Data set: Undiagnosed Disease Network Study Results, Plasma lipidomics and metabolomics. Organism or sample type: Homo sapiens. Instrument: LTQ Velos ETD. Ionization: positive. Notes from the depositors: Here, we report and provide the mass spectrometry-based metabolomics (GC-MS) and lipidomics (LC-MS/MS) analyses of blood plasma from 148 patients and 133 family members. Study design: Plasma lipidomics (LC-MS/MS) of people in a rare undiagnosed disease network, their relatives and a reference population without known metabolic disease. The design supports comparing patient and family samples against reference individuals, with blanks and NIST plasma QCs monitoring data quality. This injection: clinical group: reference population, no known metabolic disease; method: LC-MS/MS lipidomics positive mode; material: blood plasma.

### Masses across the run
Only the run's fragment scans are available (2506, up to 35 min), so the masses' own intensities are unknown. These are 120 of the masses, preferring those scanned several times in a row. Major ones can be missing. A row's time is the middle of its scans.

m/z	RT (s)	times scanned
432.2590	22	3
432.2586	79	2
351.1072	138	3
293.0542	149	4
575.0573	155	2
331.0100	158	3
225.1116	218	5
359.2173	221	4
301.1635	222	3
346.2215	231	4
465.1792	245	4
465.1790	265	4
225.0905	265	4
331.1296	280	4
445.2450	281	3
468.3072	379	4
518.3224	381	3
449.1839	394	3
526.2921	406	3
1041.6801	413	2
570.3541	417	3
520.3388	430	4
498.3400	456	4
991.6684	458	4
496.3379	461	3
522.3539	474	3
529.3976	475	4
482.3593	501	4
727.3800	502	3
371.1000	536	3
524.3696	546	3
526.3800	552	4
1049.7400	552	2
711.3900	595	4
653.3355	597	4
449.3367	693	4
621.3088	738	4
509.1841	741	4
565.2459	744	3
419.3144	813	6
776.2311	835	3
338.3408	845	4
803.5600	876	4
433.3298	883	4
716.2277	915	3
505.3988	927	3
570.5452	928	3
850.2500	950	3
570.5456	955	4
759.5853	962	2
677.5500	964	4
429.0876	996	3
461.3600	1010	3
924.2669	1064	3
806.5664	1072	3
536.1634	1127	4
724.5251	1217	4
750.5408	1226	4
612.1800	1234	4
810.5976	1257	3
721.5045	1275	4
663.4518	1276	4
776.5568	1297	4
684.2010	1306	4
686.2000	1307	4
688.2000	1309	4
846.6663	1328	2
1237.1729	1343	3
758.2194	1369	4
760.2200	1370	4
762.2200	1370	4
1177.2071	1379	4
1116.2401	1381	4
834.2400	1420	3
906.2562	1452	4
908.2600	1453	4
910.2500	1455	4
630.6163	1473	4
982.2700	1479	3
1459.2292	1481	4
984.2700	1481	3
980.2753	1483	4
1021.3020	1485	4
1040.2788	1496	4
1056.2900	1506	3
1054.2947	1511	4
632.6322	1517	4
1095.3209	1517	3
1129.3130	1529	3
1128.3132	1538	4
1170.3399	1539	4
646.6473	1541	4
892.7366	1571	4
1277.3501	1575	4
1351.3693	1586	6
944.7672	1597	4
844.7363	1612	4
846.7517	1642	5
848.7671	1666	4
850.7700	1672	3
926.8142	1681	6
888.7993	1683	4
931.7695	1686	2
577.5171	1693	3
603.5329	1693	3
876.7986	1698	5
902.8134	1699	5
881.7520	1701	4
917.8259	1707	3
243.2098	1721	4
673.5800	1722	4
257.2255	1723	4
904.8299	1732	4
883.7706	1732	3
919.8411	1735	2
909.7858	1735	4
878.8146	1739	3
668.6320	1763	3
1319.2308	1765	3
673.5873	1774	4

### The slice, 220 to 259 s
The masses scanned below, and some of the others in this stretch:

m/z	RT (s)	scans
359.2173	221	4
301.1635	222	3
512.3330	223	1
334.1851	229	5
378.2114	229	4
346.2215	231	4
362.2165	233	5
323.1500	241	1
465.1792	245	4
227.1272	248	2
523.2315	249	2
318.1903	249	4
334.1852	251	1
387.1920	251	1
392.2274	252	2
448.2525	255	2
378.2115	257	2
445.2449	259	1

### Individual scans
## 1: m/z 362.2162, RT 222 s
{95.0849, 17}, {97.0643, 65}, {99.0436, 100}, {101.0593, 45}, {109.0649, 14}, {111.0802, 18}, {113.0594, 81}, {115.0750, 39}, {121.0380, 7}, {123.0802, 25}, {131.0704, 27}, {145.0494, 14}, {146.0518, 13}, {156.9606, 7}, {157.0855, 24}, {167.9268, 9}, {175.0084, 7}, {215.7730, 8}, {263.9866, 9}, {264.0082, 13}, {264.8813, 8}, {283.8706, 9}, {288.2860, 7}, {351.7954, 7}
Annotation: Likely formula C17H28O7 ([M+NH4]+, ion C17H32NO7+).
Annotated peaks:
  157.0855 = C8H13O3+
  145.0494 = C6H9O4+
  131.0704 = C6H11O3+
  123.0802 = C8H11O+
  115.0750 = C6H11O2+
  113.0594 = C6H9O2+
  111.0802 = C7H11O+
  109.0649 = C7H9O+
  101.0593 = C5H9O2+
  99.0436 = C5H7O2+
  97.0643 = C6H9O+
  95.0849 = C7H11+

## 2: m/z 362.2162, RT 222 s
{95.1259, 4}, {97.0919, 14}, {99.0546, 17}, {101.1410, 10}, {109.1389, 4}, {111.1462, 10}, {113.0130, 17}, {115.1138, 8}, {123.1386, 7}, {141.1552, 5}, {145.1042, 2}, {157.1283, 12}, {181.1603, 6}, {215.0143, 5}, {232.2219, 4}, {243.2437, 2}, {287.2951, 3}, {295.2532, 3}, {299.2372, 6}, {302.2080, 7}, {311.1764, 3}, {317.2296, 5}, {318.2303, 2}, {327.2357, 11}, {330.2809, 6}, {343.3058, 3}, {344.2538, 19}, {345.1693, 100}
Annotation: Composition C17H32NO7+; not identified further. This scan alone may not settle the call.

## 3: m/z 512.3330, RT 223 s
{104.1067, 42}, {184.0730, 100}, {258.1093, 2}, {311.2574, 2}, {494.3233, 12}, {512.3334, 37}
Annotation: Tentatively the lipid LPC 16:0;O (C24H50NO8P, [M+H]+).
Annotated peaks:
  512.3334 = C24H51NO8P+ (precursor)
  494.3233 = C24H49NO7P+ (H2O lost)
  184.0730 = C5H15NO4P+
  104.1067 = C5H14NO+

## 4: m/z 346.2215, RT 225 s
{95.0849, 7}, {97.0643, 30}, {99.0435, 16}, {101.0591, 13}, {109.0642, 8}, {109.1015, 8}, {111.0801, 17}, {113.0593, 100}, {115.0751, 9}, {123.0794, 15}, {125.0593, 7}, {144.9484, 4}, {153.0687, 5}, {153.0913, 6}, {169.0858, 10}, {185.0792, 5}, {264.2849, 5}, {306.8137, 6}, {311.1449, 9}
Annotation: Likely formula C17H28O6 ([M+NH4]+, ion C17H32NO6+).
Annotated peaks:
  169.0858 = C9H13O3+
  153.0913 = C9H13O2+
  153.0687 = C12H9+
  125.0593 = C7H9O2+
  123.0794 = C8H11O+
  115.0751 = C6H11O2+
  113.0593 = C6H9O2+
  111.0801 = C7H11O+
  109.1015 = C8H13+
  109.0642 = C7H9O+
  101.0591 = C5H9O2+
  99.0435 = C5H7O2+
  97.0643 = C6H9O+
  95.0849 = C7H11+

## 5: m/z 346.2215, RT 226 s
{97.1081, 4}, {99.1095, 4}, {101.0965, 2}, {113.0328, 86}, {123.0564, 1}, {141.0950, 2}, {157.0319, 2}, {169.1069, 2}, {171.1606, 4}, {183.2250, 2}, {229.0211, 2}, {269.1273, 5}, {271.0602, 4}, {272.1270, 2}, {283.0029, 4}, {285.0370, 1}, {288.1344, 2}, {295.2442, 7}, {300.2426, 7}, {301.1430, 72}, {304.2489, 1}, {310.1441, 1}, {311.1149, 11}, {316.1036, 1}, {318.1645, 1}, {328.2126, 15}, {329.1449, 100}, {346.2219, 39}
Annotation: Composition C17H32NO6+; not identified further. This scan alone may not settle the call. Much of the strong signal is not assigned to this ion.

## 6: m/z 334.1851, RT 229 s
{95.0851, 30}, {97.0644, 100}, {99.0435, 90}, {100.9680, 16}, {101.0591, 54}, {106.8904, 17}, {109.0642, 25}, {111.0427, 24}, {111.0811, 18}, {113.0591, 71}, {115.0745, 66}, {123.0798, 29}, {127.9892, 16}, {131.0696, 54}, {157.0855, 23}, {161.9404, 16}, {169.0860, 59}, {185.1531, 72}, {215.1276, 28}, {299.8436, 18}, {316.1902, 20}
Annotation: Likely formula C15H24O7 ([M+NH4]+, ion C15H28NO7+). This scan alone may not settle the call.
Annotated peaks:
  215.1276 = C11H19O4+
  185.1531 = C11H21O2+
  169.0860 = C9H13O3+
  157.0855 = C8H13O3+
  131.0696 = C6H11O3+
  123.0798 = C8H11O+
  115.0745 = C6H11O2+
  113.0591 = C6H9O2+
  111.0811 = C7H11O+
  109.0642 = C7H9O+
  101.0591 = C5H9O2+
  99.0435 = C5H7O2+
  97.0644 = C6H9O+
  95.0851 = C7H11+

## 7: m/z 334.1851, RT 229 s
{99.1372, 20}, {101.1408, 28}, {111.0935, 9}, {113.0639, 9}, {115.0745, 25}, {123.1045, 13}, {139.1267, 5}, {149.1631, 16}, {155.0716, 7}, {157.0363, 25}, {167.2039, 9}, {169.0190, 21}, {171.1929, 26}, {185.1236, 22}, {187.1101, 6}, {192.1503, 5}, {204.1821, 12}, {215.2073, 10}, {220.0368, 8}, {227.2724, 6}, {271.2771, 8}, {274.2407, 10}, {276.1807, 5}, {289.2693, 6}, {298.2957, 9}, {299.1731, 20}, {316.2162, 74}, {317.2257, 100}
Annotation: Composition C15H28NO7+; not identified further. This scan alone may not settle the call. Much of the strong signal is not assigned to this ion.

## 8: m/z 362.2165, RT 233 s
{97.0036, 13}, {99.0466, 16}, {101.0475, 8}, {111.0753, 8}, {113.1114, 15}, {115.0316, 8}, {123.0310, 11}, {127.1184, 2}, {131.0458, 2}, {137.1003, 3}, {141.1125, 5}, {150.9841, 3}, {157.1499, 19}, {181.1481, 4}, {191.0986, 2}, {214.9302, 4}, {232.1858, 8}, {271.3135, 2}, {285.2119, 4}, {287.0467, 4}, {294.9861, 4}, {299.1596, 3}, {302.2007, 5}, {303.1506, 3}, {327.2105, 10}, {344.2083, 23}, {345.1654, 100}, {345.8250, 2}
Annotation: Composition C17H32NO7+; not identified further. This scan alone may not settle the call. Much of the strong signal is not assigned to this ion.

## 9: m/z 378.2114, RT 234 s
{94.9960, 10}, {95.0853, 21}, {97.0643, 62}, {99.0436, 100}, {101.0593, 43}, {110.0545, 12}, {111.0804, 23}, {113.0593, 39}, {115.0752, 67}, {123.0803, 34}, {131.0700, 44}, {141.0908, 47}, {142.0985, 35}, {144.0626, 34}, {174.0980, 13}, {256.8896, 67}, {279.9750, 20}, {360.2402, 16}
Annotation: Tentative composition C17H32NO8+. This scan alone may not settle the call.
Annotated peaks:
  141.0908 = C8H13O2+
  131.0700 = C6H11O3+
  123.0803 = C8H11O+
  115.0752 = C6H11O2+
  113.0593 = C6H9O2+
  111.0804 = C7H11O+
  101.0593 = C5H9O2+
  99.0436 = C5H7O2+
  97.0643 = C6H9O+
  95.0853 = C7H11+

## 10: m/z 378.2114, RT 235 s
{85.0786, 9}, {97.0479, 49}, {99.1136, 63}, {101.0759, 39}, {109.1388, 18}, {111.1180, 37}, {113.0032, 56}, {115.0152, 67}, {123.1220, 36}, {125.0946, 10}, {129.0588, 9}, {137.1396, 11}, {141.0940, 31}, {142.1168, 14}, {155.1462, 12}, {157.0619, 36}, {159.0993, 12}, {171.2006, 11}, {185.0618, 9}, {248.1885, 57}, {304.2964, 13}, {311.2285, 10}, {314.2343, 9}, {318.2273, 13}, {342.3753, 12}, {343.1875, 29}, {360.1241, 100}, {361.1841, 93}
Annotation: Tentative composition C17H32NO8+. This scan alone may not settle the call.

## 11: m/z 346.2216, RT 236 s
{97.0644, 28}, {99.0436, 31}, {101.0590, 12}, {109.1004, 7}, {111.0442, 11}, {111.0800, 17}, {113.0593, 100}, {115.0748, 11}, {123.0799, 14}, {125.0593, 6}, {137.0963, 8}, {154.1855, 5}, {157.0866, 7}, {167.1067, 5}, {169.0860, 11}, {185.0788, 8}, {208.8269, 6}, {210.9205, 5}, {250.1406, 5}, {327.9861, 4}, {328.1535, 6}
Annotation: Likely formula C17H28O6 ([M+NH4]+, ion C17H32NO6+).
Annotated peaks:
  169.0860 = C9H13O3+
  167.1067 = C10H15O2+
  137.0963 = C9H13O+
  125.0593 = C7H9O2+
  123.0799 = C8H11O+
  115.0748 = C6H11O2+
  113.0593 = C6H9O2+
  111.0800 = C7H11O+
  111.0442 = C6H7O2+
  109.1004 = C8H13+
  101.0590 = C5H9O2+
  99.0436 = C5H7O2+
  97.0644 = C6H9O+

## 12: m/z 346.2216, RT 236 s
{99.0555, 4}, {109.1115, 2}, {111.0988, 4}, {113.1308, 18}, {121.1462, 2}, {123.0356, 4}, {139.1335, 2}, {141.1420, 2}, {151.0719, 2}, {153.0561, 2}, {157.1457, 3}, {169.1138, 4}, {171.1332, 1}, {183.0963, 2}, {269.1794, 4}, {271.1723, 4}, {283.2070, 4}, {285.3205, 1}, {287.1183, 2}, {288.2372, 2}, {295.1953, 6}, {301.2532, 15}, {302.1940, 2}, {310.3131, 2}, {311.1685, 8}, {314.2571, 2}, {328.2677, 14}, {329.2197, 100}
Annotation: Composition C17H32NO6+; not identified further. This scan alone may not settle the call.

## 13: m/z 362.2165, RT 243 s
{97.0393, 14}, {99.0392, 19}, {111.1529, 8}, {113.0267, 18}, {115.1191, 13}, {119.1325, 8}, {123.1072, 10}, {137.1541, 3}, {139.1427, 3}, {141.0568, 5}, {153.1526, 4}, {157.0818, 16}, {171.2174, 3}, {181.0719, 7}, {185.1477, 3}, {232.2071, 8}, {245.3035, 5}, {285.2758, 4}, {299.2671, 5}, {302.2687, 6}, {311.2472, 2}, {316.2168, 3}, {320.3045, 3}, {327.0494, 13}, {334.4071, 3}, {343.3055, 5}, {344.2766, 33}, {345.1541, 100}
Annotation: Composition C17H32NO7+; not identified further. This scan alone may not settle the call. Much of the strong signal is not assigned to this ion.

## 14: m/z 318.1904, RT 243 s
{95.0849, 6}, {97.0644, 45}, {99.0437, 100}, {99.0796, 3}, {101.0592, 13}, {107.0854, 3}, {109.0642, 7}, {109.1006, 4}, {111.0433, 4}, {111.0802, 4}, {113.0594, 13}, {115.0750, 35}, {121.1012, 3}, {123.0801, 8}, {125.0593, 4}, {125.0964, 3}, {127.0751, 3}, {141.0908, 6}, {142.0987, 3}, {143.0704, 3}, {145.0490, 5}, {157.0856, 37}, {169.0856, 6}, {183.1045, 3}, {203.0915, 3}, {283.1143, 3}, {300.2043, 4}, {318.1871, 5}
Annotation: Likely formula C15H24O6 ([M+NH4]+, ion C15H28NO6+).
Structure candidates for C15H24O6 [M+NH4]+, most likely first:
  CC=COC1C(C2COC(C)(C)O2)OC2OC(C)(C)OC21 (0.11)
  something else (0.89)
Annotated peaks:
  318.1871 = C15H28NO6+ (precursor)
  169.0856 = C9H13O3+
  157.0856 = C8H13O3+
  145.0490 = C6H9O4+
  141.0908 = C8H13O2+
  123.0801 = C8H11O+
  115.0750 = C6H11O2+
  113.0594 = C6H9O2+
  111.0433 = C6H7O2+
  109.0642 = C7H9O+
  101.0592 = C5H9O2+
  99.0437 = C5H7O2+
  97.0644 = C6H9O+
  95.0849 = C7H11+

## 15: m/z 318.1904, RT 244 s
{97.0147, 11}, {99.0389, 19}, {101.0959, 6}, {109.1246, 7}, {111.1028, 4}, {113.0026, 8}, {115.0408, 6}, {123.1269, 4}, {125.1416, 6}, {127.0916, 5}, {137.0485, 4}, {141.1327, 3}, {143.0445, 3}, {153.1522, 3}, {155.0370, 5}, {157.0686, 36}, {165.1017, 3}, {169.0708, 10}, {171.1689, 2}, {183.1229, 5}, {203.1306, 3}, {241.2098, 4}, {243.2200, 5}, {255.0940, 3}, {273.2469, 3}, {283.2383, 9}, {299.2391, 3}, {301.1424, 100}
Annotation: Composition C15H28NO6+; not identified further. This scan alone may not settle the call. Much of the strong signal is not assigned to this ion.

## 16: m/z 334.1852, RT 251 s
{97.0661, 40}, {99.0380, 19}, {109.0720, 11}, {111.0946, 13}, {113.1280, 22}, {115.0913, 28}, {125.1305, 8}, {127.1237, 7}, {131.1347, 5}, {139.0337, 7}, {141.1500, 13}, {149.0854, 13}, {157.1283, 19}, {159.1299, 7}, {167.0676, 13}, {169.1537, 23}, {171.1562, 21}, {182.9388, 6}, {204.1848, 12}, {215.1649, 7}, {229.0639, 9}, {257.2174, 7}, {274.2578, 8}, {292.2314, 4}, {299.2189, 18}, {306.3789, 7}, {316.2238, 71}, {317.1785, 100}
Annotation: Composition C15H28NO7+; not identified further. This scan alone may not settle the call. Much of the strong signal is not assigned to this ion.

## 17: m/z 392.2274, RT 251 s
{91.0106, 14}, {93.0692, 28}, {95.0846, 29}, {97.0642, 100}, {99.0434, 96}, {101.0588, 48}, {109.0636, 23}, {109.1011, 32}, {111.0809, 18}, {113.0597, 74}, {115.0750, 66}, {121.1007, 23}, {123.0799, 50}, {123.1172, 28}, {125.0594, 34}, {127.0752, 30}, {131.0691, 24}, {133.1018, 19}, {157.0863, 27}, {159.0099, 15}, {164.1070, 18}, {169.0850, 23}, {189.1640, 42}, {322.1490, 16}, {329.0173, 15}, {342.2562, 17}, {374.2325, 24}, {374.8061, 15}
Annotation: Tentative composition C18H34NO8+.
Annotated peaks:
  322.1490 = C13H24NO8+ (C5H10 lost)
  189.1640 = C14H21+
  169.0850 = C9H13O3+
  164.1070 = C10H14NO+
  157.0863 = C8H13O3+
  133.1018 = C10H13+
  131.0691 = C6H11O3+
  127.0752 = C7H11O2+
  125.0594 = C7H9O2+
  123.1172 = C9H15+
  123.0799 = C8H11O+
  121.1007 = C9H13+
  115.0750 = C6H11O2+
  113.0597 = C6H9O2+
  111.0809 = C7H11O+
  109.1011 = C8H13+
  109.0636 = C7H9O+
  101.0588 = C5H9O2+
  99.0434 = C5H7O2+
  97.0642 = C6H9O+
  95.0846 = C7H11+
  93.0692 = C7H9+

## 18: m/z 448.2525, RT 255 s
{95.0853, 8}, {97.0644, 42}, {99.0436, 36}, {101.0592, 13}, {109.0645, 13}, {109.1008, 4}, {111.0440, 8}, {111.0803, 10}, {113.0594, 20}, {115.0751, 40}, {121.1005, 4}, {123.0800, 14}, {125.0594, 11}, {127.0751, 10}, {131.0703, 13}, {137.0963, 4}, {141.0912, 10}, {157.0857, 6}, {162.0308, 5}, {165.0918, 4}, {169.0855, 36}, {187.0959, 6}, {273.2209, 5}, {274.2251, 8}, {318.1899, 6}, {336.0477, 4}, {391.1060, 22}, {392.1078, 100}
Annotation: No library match. Formula: undetermined. Low-mass fragments fit 157.0857 C8H13O3+, 141.0912 C8H13O2+, 131.0703 C6H11O3+, 127.0751 C7H11O2+, 125.0594 C7H9O2+, 123.0800 C8H11O+, 115.0751 C6H11O2+, 113.0594 C6H9O2+, 111.0803 C7H11O+, 111.0440 C6H7O2+, 109.0645 C7H9O+, 101.0592 C5H9O2+, 99.0436 C5H7O2+, 97.0644 C6H9O+, 95.0853 C7H11+.

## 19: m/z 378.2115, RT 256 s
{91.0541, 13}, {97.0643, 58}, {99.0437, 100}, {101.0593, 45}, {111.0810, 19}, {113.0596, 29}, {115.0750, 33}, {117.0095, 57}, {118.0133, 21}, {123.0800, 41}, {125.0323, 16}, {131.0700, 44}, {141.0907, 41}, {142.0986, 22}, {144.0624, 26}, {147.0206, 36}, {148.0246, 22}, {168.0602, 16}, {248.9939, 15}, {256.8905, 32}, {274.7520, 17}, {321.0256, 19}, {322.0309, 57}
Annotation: Tentative composition C17H32NO8+. This scan alone may not settle the call.
Annotated peaks:
  148.0246 = C4H6NO5+
  141.0907 = C8H13O2+
  131.0700 = C6H11O3+
  123.0800 = C8H11O+
  115.0750 = C6H11O2+
  113.0596 = C6H9O2+
  111.0810 = C7H11O+
  101.0593 = C5H9O2+
  99.0437 = C5H7O2+
  97.0643 = C6H9O+
  91.0541 = C7H7+

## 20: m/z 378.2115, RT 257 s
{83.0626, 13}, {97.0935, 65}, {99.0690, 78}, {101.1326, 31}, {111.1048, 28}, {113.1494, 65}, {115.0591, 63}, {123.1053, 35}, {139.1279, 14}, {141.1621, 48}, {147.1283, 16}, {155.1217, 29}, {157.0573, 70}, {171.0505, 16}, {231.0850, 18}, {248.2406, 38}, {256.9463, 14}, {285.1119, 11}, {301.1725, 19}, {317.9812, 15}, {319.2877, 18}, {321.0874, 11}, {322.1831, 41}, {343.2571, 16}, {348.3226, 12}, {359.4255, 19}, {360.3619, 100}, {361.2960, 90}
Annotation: Tentative composition C17H32NO8+. This scan alone may not settle the call.

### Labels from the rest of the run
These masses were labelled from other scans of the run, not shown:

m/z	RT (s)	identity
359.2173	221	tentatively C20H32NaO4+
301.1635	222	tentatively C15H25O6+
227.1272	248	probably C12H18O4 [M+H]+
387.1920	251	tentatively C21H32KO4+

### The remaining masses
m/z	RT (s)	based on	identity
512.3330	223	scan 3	tentatively LPC 16:0;O, C24H50NO8P [M+H]+
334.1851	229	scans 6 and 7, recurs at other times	probably C15H24O7 [M+NH4]+ (perhaps background, or a peak's tail)
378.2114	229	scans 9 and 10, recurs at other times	tentatively C17H32NO8+ (perhaps background, or a peak's tail)
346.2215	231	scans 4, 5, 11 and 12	probably C17H28O6 [M+NH4]+
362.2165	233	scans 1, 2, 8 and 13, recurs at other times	probably C17H28O7 [M+NH4]+ (perhaps background, or a peak's tail)
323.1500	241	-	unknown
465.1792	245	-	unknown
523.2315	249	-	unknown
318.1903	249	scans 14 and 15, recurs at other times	probably C15H24O6 [M+NH4]+ (perhaps background, or a peak's tail)
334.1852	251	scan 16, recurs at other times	probably C15H28NO7+ (the spectrum may be mixed) (perhaps background, or a peak's tail)
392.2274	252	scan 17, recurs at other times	tentatively C18H34NO8+ (perhaps background, or a peak's tail)
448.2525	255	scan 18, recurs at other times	unknown (perhaps background, or a peak's tail)
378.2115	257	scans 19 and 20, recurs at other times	tentatively C17H32NO8+ (perhaps background, or a peak's tail)
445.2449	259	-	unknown